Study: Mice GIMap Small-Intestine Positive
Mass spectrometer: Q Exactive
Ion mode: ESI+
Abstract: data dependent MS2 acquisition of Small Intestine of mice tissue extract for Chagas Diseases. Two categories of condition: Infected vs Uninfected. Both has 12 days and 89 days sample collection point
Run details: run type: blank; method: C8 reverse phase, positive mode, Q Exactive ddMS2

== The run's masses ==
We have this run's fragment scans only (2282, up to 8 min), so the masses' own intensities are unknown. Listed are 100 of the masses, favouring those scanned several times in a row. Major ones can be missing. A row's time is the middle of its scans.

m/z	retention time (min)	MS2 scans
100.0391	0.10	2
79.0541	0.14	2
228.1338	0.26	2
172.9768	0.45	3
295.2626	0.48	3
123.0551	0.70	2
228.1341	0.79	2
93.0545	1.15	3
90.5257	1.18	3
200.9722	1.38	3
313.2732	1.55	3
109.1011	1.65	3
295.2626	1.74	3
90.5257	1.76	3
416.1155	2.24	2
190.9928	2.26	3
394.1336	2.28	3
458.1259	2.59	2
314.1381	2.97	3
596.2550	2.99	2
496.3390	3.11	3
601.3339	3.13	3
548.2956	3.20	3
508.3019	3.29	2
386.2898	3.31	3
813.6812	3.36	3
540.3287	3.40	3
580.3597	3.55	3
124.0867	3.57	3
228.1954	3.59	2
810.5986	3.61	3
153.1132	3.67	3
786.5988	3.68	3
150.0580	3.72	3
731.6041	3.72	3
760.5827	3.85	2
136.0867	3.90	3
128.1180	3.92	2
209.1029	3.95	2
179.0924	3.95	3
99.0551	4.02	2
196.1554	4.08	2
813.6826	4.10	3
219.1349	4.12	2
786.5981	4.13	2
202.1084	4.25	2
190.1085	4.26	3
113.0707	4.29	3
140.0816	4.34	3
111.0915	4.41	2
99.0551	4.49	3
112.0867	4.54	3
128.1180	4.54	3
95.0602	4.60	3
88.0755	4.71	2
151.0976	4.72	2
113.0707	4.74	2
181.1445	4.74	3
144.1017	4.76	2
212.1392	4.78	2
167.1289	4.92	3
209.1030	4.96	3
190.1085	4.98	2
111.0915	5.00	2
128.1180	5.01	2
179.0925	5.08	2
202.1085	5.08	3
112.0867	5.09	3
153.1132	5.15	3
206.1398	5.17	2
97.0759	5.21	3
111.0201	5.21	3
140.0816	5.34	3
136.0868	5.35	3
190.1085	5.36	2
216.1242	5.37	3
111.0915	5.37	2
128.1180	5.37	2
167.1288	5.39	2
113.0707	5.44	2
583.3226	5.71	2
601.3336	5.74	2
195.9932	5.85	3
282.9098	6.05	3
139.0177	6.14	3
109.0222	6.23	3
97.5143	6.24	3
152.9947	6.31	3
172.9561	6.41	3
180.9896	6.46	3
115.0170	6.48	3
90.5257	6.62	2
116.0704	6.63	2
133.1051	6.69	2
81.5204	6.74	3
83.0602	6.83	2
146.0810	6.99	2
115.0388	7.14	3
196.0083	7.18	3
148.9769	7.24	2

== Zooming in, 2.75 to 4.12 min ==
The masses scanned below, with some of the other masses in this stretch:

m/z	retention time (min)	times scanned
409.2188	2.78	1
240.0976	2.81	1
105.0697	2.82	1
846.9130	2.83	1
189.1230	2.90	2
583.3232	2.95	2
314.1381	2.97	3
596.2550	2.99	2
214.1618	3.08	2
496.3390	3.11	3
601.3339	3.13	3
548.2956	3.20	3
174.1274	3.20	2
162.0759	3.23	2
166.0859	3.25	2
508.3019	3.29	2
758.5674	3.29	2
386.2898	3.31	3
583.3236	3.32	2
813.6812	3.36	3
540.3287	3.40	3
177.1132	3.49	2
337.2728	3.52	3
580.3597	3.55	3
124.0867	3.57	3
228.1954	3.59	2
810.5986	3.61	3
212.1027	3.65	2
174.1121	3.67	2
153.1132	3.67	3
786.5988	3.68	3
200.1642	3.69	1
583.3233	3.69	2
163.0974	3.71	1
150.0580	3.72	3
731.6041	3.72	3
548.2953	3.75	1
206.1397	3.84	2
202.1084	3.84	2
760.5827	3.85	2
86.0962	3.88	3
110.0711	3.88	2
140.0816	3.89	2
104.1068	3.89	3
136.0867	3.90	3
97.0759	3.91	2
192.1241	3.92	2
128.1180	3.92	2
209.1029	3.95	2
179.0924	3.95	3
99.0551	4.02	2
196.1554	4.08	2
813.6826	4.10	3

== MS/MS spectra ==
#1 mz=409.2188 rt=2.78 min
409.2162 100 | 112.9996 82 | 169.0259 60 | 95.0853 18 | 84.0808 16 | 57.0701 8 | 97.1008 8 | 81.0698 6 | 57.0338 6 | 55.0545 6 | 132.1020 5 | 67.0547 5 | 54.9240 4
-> Low-mass fragments fit 132.1020 C6H14NO2+, 97.1008 C7H13+, 95.0853 C7H11+, 84.0808 C5H10N+, 81.0698 C6H9+, 67.0547 C5H7+, 57.0701 C4H9+, 57.0338 C3H5O+, 55.0545 C4H7+.

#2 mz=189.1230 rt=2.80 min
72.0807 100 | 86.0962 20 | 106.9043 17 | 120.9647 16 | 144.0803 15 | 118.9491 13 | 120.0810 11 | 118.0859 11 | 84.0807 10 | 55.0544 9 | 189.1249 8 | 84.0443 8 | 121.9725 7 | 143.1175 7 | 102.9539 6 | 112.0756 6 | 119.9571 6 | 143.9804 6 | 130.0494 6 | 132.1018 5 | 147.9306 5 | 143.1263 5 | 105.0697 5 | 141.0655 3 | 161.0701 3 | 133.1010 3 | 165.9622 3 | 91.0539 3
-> Ion C8H17N2O3+, likely [M+H]+ of C8H16N2O3; structure open. Confidence 0.87. Likely class: Carboxylic acids and derivatives.
Chance of each structure for C8H16N2O3 [M+H]+:
- Val-L-Ala, CC(NC(=O)C(N)C(C)C)C(=O)O: 20%
- Ala-Val, CC(N)C(=O)NC(C(=O)O)C(C)C: 18%
- other: 62%
Assigned peaks:
- 55.0544: C4H7+
- 72.0807: C4H10N+
- 84.0443: C4H6NO+
- 84.0807: C5H10N+
- 86.0962: C5H12N+
- 112.0756: C6H10NO+ (C2H7NO2 lost)
- 118.0859: C5H12NO2+ (C3H5NO lost)
- 130.0494: C5H8NO3+ (C3H9N lost)
- 132.1018: C6H14NO2+ (C2H3NO lost)
- 143.1175: C7H15N2O+ (CH2O2 lost)
- 189.1249: precursor

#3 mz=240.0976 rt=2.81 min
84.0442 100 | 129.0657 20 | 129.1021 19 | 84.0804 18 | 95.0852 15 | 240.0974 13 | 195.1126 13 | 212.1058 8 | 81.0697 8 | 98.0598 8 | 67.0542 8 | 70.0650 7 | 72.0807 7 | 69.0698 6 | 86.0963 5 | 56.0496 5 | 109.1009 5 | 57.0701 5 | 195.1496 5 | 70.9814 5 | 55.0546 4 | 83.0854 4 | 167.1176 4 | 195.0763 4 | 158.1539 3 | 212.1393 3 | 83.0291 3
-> Best ion formula, uncertain: C10H14N3O4+. Confidence 0.53.
Chance of each structure for C10H13N3O4 [M+H]+:
- N-(2,6-dioxopiperidin-3-yl)-5-oxopyrrolidine-2-carboxamide, O=C1CCC(NC(=O)C2CCC(=O)N2)C(=O)N1: 17%
- other: 83%
Assigned peaks:
- 55.0546: C4H7+
- 56.0496: C3H6N+
- 57.0701: C4H9+
- 67.0542: C5H7+
- 69.0698: C5H9+
- 70.0650: C4H8N+
- 72.0807: C4H10N+
- 81.0697: C6H9+
- 84.0442: C4H6NO+
- 84.0804: C5H10N+
- 95.0852: C7H11+
- 98.0598: C5H8NO+
- 109.1009: C8H13+
- 129.0657: C5H9N2O2+
- 240.0974: precursor

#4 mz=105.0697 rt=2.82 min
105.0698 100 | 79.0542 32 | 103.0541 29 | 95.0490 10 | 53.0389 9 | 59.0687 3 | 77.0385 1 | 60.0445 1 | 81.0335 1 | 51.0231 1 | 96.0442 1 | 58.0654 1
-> Ion formula C8H9+; adduct and structure open.

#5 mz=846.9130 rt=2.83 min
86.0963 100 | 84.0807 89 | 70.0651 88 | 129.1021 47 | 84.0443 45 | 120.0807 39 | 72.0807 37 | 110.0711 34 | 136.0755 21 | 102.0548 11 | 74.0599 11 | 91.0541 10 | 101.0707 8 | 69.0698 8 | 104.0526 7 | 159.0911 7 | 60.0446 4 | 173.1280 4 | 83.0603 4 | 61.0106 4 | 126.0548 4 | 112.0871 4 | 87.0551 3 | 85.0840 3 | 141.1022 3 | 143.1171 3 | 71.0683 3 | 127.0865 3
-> Low-mass fragments fit 159.0911 C10H11N2+, 136.0755 C8H10NO+, 129.1021 C6H13N2O+, 120.0807 C8H10N+, 110.0711 C5H8N3+, 102.0548 C4H8NO2+, 101.0707 C4H9N2O+, 91.0541 C7H7+, 86.0963 C5H12N+, 84.0807 C5H10N+, 84.0443 C4H6NO+, 74.0599 C3H8NO+, 72.0807 C4H10N+, 70.0651 C4H8N+, 69.0698 C5H9+.

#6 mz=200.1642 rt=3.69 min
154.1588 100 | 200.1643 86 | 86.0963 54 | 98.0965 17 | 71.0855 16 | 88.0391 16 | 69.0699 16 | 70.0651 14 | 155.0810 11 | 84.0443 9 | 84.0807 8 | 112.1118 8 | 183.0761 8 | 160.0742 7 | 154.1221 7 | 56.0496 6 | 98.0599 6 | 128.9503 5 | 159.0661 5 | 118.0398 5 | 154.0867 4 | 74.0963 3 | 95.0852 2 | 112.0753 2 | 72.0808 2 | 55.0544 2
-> Ion formula C11H22NO2+; adduct and structure open. Confidence 0.99. Likely class: Carboxylic acids and derivatives.
Assigned peaks:
- 56.0496: C3H6N+
- 69.0699: C5H9+
- 70.0651: C4H8N+
- 71.0855: C5H11+
- 84.0443: C4H6NO+
- 84.0807: C5H10N+
- 86.0963: C5H12N+
- 88.0391: C3H6NO2+
- 98.0599: C5H8NO+
- 98.0965: C6H12N+
- 112.1118: C7H14N+ (C4H8O2 lost)
- 154.1221: C9H16NO+ (C2H6O lost)
- 154.1588: C10H20N+ (CH2O2 lost)
- 200.1643: precursor

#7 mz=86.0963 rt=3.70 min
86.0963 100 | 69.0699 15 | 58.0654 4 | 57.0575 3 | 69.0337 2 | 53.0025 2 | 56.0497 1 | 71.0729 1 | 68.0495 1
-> Ion formula C5H12N+; adduct and structure open. Confidence 1.00.
Assigned peaks:
- 56.0497: C3H6N+ (C2H6 lost)
- 58.0654: C3H8N+ (C2H4 lost)
- 69.0699: C5H9+ (NH3 lost)
- 86.0963: precursor

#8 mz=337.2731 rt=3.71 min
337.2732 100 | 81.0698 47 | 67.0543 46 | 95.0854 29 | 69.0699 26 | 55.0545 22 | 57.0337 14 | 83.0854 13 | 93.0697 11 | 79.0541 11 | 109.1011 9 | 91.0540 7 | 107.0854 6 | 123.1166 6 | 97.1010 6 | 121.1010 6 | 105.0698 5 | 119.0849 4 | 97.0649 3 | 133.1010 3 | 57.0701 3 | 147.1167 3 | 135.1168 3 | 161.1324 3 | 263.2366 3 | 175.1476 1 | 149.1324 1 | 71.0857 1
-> Ion formula C21H37O3+; adduct and structure open. Confidence 1.00.
Assigned peaks:
- 55.0545: C4H7+
- 57.0337: C3H5O+
- 57.0701: C4H9+
- 67.0543: C5H7+
- 69.0699: C5H9+
- 79.0541: C6H7+
- 81.0698: C6H9+
- 83.0854: C6H11+
- 91.0540: C7H7+
- 93.0697: C7H9+
- 95.0854: C7H11+
- 97.0649: C6H9O+
- 97.1010: C7H13+
- 105.0698: C8H9+
- 107.0854: C8H11+
- 109.1011: C8H13+
- 119.0849: C9H11+
- 121.1010: C9H13+
- 123.1166: C9H15+
- 133.1010: C10H13+
- 135.1168: C10H15+
- 147.1167: C11H15+
- 161.1324: C12H17+
- 263.2366: C18H31O+ (C3H6O2 lost)
- 337.2732: precursor

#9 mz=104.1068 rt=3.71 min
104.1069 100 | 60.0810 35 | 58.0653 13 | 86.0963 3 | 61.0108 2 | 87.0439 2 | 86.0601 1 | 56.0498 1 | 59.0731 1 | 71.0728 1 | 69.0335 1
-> Ion formula C5H14NO+; adduct and structure open. Confidence 1.00. Likely class: Organonitrogen compounds. May be an in-source fragment.
Assigned peaks:
- 58.0653: C3H8N+ (C2H6O lost)
- 60.0810: C3H10N+ (C2H4O lost)
- 86.0963: C5H12N+ (H2O lost)
- 104.1069: precursor

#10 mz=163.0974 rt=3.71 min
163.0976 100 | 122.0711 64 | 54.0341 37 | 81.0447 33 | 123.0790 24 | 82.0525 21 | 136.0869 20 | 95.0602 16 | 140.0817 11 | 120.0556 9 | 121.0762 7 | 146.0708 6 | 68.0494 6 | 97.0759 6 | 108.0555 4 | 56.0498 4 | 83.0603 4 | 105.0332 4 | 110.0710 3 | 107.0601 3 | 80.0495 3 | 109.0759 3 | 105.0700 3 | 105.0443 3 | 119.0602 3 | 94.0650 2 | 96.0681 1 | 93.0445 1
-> Ion formula C8H11N4+; adduct and structure open. Confidence 1.00.
Assigned peaks:
- 54.0341: C3H4N+
- 56.0498: C3H6N+
- 68.0494: C4H6N+ (C4H5N3 lost)
- 80.0495: C5H6N+ (C3H5N3 lost)
- 81.0447: C4H5N2+ (C4H6N2 lost)
- 83.0603: C4H7N2+ (C4H4N2 lost)
- 95.0602: C5H7N2+ (C3H4N2 lost)
- 97.0759: C5H9N2+ (C3H2N2 lost)
- 105.0443: C6H5N2+ (C2H6N2 lost)
- 107.0601: C6H7N2+ (C2H4N2 lost)
- 108.0555: C5H6N3+ (C3H5N lost)
- 109.0759: C6H9N2+ (C2H2N2 lost)
- 110.0710: C5H8N3+ (C3H3N lost)
- 119.0602: C7H7N2+ (CH4N2 lost)
- 120.0556: C6H6N3+ (C2H5N lost)
- 121.0762: C7H9N2+ (CH2N2 lost)
- 122.0711: C6H8N3+ (C2H3N lost)
- 123.0790: C6H9N3+•
- 136.0869: C7H10N3+ (HCN lost)
- 146.0708: C8H8N3+ (NH3 lost)
- 163.0976: precursor

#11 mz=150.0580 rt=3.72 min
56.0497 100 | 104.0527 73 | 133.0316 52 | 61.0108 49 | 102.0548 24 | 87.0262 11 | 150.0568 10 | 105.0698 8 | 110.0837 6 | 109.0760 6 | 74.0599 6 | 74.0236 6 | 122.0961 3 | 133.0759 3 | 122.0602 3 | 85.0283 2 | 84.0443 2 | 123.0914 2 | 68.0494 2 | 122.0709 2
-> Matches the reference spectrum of Methionine. Formula C5H11NO2S, ion [M+H]+, structure S(C)CCC(N)C(=O)O. Compound class: Organic acids and derivatives / Carboxylic acids and derivatives.
Assigned peaks:
- 56.0497: C3H6N+ (C2H6O2S lost)
- 61.0108: C2H5S+ (C3H7NO2 lost)
- 74.0236: C2H4NO2+ (C3H8S lost)
- 74.0599: C3H8NO+ (C2H4OS lost)
- 84.0443: C4H6NO+
- 85.0283: C4H5O2+
- 87.0262: C4H7S+ (CH5NO2 lost)
- 102.0548: C4H8NO2+ (CH4S lost)
- 104.0527: C4H10NS+ (CH2O2 lost)
- 133.0316: C5H9O2S+ (NH3 lost)
- 150.0568: precursor

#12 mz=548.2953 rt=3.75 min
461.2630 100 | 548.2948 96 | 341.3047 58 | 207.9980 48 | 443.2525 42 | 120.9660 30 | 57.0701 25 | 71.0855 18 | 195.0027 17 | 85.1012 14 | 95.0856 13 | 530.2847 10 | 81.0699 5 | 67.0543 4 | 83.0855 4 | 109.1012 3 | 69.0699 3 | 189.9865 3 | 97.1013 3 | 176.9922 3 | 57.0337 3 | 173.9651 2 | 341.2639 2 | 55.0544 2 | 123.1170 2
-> [M+Na]+ of LPS 18:0, C24H48NO9P. Confidence 0.92.
Assigned peaks:
- 57.0701: C4H9+
- 71.0855: C5H11+
- 81.0699: C6H9+
- 85.1012: C6H13+
- 95.0856: C7H11+
- 195.0027: C3H9NaO6P+
- 207.9980: C3H8NNaO6P+
- 341.3047: C21H41O3+
- 443.2525: C21H41NaO6P+
- 461.2630: C21H43NaO7P+ (C3H5NO2 lost)
- 530.2847: C24H46NNaO8P+ (H2O lost)
- 548.2948: precursor

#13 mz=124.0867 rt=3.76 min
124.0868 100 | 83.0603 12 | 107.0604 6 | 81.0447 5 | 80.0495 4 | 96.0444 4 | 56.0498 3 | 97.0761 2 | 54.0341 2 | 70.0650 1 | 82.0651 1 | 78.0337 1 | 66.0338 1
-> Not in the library, but it fragments like 5-methylcytosine (Cc1cnc(=O)[nH]c1N) offset by -1.9793 = +CH2 -O. So [M+H]+ of C6H9N3. The formula is firmer than the structure.
Assigned peaks:
- 54.0341: C3H4N+ (C3H6N2 lost)
- 56.0498: C3H6N+ (C3H4N2 lost)
- 66.0338: C4H4N+ (C2H6N2 lost)
- 80.0495: C5H6N+ (CH4N2 lost)
- 81.0447: C4H5N2+ (C2H5N lost)
- 83.0603: C4H7N2+ (C2H3N lost)
- 107.0604: C6H7N2+ (NH3 lost)
- 124.0868: precursor

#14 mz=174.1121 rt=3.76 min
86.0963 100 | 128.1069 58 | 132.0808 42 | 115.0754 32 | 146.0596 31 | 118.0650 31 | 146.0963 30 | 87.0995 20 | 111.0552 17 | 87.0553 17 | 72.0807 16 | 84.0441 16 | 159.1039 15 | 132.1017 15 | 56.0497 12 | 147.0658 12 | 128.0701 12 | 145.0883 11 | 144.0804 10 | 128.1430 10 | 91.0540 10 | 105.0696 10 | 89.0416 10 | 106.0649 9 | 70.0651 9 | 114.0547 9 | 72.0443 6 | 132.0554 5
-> Ion formula C8H16NO3+; adduct and structure open. Confidence 1.00. Likely class: Carboxylic acids and derivatives.
Chance of each structure for C8H15NO3 [M+H]+:
- N-Acetyl-allo-isoleucine, CCC(C)C(NC(C)=O)C(=O)O: 23%
- N-acetyl-l-leucine, CC(=O)NC(CC(C)C)C(=O)O: 14%
- other: 63%
Assigned peaks:
- 56.0497: C3H6N+
- 70.0651: C4H8N+
- 72.0443: C3H6NO+
- 72.0807: C4H10N+
- 84.0441: C4H6NO+ (C4H10O2 lost)
- 86.0963: C5H12N+ (C3H4O3 lost)
- 91.0540: C7H7+
- 106.0649: C7H8N+
- 114.0547: C5H8NO2+ (C3H8O lost)
- 115.0754: C6H11O2+ (C2H5NO lost)
- 128.0701: C6H10NO2+ (C2H6O lost)
- 128.1069: C7H14NO+ (CH2O2 lost)
- 132.1017: C6H14NO2+ (C2H2O lost)

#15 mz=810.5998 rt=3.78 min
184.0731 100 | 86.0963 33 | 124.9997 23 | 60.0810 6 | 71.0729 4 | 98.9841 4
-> phosphatidylcholine; PC 38:4; C46H84NO8P; [M+H]+.
Assigned peaks:
- 60.0810: C3H10N+
- 86.0963: C5H12N+
- 98.9841: H4O4P+
- 124.9997: C2H6O4P+
- 184.0731: C5H15NO4P+

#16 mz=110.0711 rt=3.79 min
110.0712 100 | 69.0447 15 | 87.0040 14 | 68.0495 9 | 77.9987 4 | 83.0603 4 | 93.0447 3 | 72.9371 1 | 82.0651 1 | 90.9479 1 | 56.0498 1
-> Ion formula C5H8N3+; adduct and structure open. Confidence 1.00.
Assigned peaks:
- 68.0495: C4H6N+ (CH2N2 lost)
- 69.0447: C3H5N2+ (C2H3N lost)
- 83.0603: C4H7N2+ (HCN lost)
- 93.0447: C5H5N2+ (NH3 lost)
- 110.0712: precursor

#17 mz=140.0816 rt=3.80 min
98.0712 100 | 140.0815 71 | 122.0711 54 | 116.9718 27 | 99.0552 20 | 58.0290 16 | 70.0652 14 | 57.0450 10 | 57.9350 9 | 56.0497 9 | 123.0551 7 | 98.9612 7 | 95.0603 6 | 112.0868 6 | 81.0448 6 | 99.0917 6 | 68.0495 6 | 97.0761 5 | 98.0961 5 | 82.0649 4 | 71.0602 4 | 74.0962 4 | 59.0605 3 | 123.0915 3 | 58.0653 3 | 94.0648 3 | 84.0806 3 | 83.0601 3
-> Ion C6H10N3O+, likely [M+H]+ of C6H9N3O; structure open. Confidence 0.85.
Assigned peaks:
- 56.0497: C3H6N+ (C3H4N2O lost)
- 57.0450: C2H5N2+ (C4H5NO lost)
- 58.0290: C2H4NO+ (C4H6N2 lost)
- 68.0495: C4H6N+ (C2H4N2O lost)
- 70.0652: C4H8N+ (C2H2N2O lost)
- 71.0602: C3H7N2+ (C3H3NO lost)
- 81.0448: C4H5N2+ (C2H5NO lost)
- 82.0649: C5H8N+ (CH2N2O lost)
- 95.0603: C5H7N2+ (CH3NO lost)
- 97.0761: C5H9N2+ (HNCO lost)
- 98.0712: C4H8N3+ (C2H2O lost)
- 99.0552: C4H7N2O+ (C2H3N lost)
- 112.0868: C5H10N3+ (CO lost)
- 122.0711: C6H8N3+ (H2O lost)
- 123.0551: C6H7N2O+ (NH3 lost)
- 140.0815: precursor

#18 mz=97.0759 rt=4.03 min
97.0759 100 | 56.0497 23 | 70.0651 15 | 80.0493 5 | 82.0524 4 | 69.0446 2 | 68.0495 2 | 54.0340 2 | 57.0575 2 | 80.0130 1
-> Ion formula C5H9N2+; adduct and structure open. Confidence 1.00.
Assigned peaks:
- 54.0340: C3H4N+ (C2H5N lost)
- 56.0497: C3H6N+ (C2H3N lost)
- 68.0495: C4H6N+ (CH3N lost)
- 69.0446: C3H5N2+ (C2H4 lost)
- 70.0651: C4H8N+ (HCN lost)
- 80.0493: C5H6N+ (NH3 lost)
- 97.0759: precursor

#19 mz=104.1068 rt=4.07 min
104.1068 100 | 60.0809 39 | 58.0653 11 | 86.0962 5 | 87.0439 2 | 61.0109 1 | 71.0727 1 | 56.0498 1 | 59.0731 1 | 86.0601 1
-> Ion formula C5H14NO+; adduct and structure open. Confidence 1.00. Likely class: Organonitrogen compounds. May be an in-source fragment.
Assigned peaks:
- 58.0653: C3H8N+ (C2H6O lost)
- 60.0809: C3H10N+ (C2H4O lost)
- 86.0962: C5H12N+ (H2O lost)
- 104.1068: precursor

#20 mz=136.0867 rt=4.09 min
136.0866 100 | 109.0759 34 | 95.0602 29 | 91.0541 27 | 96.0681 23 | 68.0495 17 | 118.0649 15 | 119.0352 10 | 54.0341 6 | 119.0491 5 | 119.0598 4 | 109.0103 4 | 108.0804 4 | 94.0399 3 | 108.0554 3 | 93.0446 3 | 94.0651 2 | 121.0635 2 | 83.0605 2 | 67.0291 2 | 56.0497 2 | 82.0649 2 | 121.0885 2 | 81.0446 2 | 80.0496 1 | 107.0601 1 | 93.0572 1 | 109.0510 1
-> Ion formula C7H10N3+; adduct and structure open. Confidence 1.00.
Assigned peaks:
- 54.0341: C3H4N+ (C4H6N2 lost)
- 56.0497: C3H6N+ (C4H4N2 lost)
- 67.0291: C3H3N2+ (C4H7N lost)
- 68.0495: C4H6N+ (C3H4N2 lost)
- 81.0446: C4H5N2+ (C3H5N lost)
- 82.0649: C5H8N+ (C2H2N2 lost)
- 83.0605: C4H7N2+ (C3H3N lost)
- 93.0446: C5H5N2+ (C2H5N lost)
- 94.0399: C4H4N3+ (C3H6 lost)
- 94.0651: C6H8N+ (CH2N2 lost)
- 95.0602: C5H7N2+ (C2H3N lost)
- 108.0554: C5H6N3+ (C2H4 lost)
- 109.0759: C6H9N2+ (HCN lost)
- 119.0598: C7H7N2+ (NH3 lost)
- 136.0866: precursor

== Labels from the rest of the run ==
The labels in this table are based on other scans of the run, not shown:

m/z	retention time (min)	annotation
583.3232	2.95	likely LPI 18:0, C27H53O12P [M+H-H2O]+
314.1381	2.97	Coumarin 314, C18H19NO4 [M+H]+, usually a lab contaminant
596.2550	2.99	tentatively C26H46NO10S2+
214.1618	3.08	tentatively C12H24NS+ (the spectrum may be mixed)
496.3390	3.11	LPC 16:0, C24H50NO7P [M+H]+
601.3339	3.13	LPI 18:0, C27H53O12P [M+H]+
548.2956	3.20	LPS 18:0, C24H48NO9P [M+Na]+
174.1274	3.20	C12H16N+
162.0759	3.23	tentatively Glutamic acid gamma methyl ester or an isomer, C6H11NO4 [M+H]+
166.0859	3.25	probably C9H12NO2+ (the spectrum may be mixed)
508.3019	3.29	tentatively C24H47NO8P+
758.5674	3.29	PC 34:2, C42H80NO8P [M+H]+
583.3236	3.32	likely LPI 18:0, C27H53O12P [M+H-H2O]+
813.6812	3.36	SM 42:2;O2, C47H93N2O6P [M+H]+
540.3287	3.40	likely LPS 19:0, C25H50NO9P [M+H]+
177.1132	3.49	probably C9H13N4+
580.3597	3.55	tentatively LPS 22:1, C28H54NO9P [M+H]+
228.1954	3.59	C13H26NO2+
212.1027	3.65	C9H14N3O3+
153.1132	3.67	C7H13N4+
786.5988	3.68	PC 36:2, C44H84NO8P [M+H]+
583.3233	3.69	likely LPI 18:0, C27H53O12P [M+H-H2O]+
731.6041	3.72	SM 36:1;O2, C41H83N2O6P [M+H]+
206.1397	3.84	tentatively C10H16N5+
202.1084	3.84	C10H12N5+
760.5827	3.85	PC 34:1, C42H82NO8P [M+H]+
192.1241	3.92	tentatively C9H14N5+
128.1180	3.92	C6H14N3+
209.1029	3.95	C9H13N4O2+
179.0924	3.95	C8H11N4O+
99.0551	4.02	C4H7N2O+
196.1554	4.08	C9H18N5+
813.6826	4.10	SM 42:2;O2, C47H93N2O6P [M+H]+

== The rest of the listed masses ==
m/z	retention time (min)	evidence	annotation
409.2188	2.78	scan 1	unknown
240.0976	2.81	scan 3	tentatively C10H14N3O4+
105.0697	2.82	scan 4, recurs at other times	probably C8H9+ (perhaps background, or a peak's tail)
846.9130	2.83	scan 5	unknown
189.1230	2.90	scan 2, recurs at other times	probably C8H16N2O3 [M+H]+ (perhaps background, or a peak's tail)
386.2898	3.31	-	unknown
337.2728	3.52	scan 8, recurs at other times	C21H37O3+ (perhaps background, or a peak's tail)
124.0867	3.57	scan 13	probably C6H9N3 [M+H]+
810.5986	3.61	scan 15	PC 38:4, C46H84NO8P [M+H]+
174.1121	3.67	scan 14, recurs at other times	C8H16NO3+ (perhaps background, or a peak's tail)
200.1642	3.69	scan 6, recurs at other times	C11H22NO2+ (perhaps background, or a peak's tail)
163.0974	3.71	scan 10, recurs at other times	C8H11N4+ (perhaps background, or a peak's tail)
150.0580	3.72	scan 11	putatively Methionine, C5H11NO2S [M+H]+
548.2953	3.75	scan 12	LPS 18:0, C24H48NO9P [M+Na]+
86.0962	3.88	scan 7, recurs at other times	C5H12N+ (perhaps background, or a peak's tail)
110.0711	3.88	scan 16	C5H8N3+
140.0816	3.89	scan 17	probably C6H9N3O [M+H]+
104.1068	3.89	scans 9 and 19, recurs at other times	C5H14NO+ (perhaps background, or a peak's tail)
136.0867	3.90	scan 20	C7H10N3+
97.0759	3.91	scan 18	C5H9N2+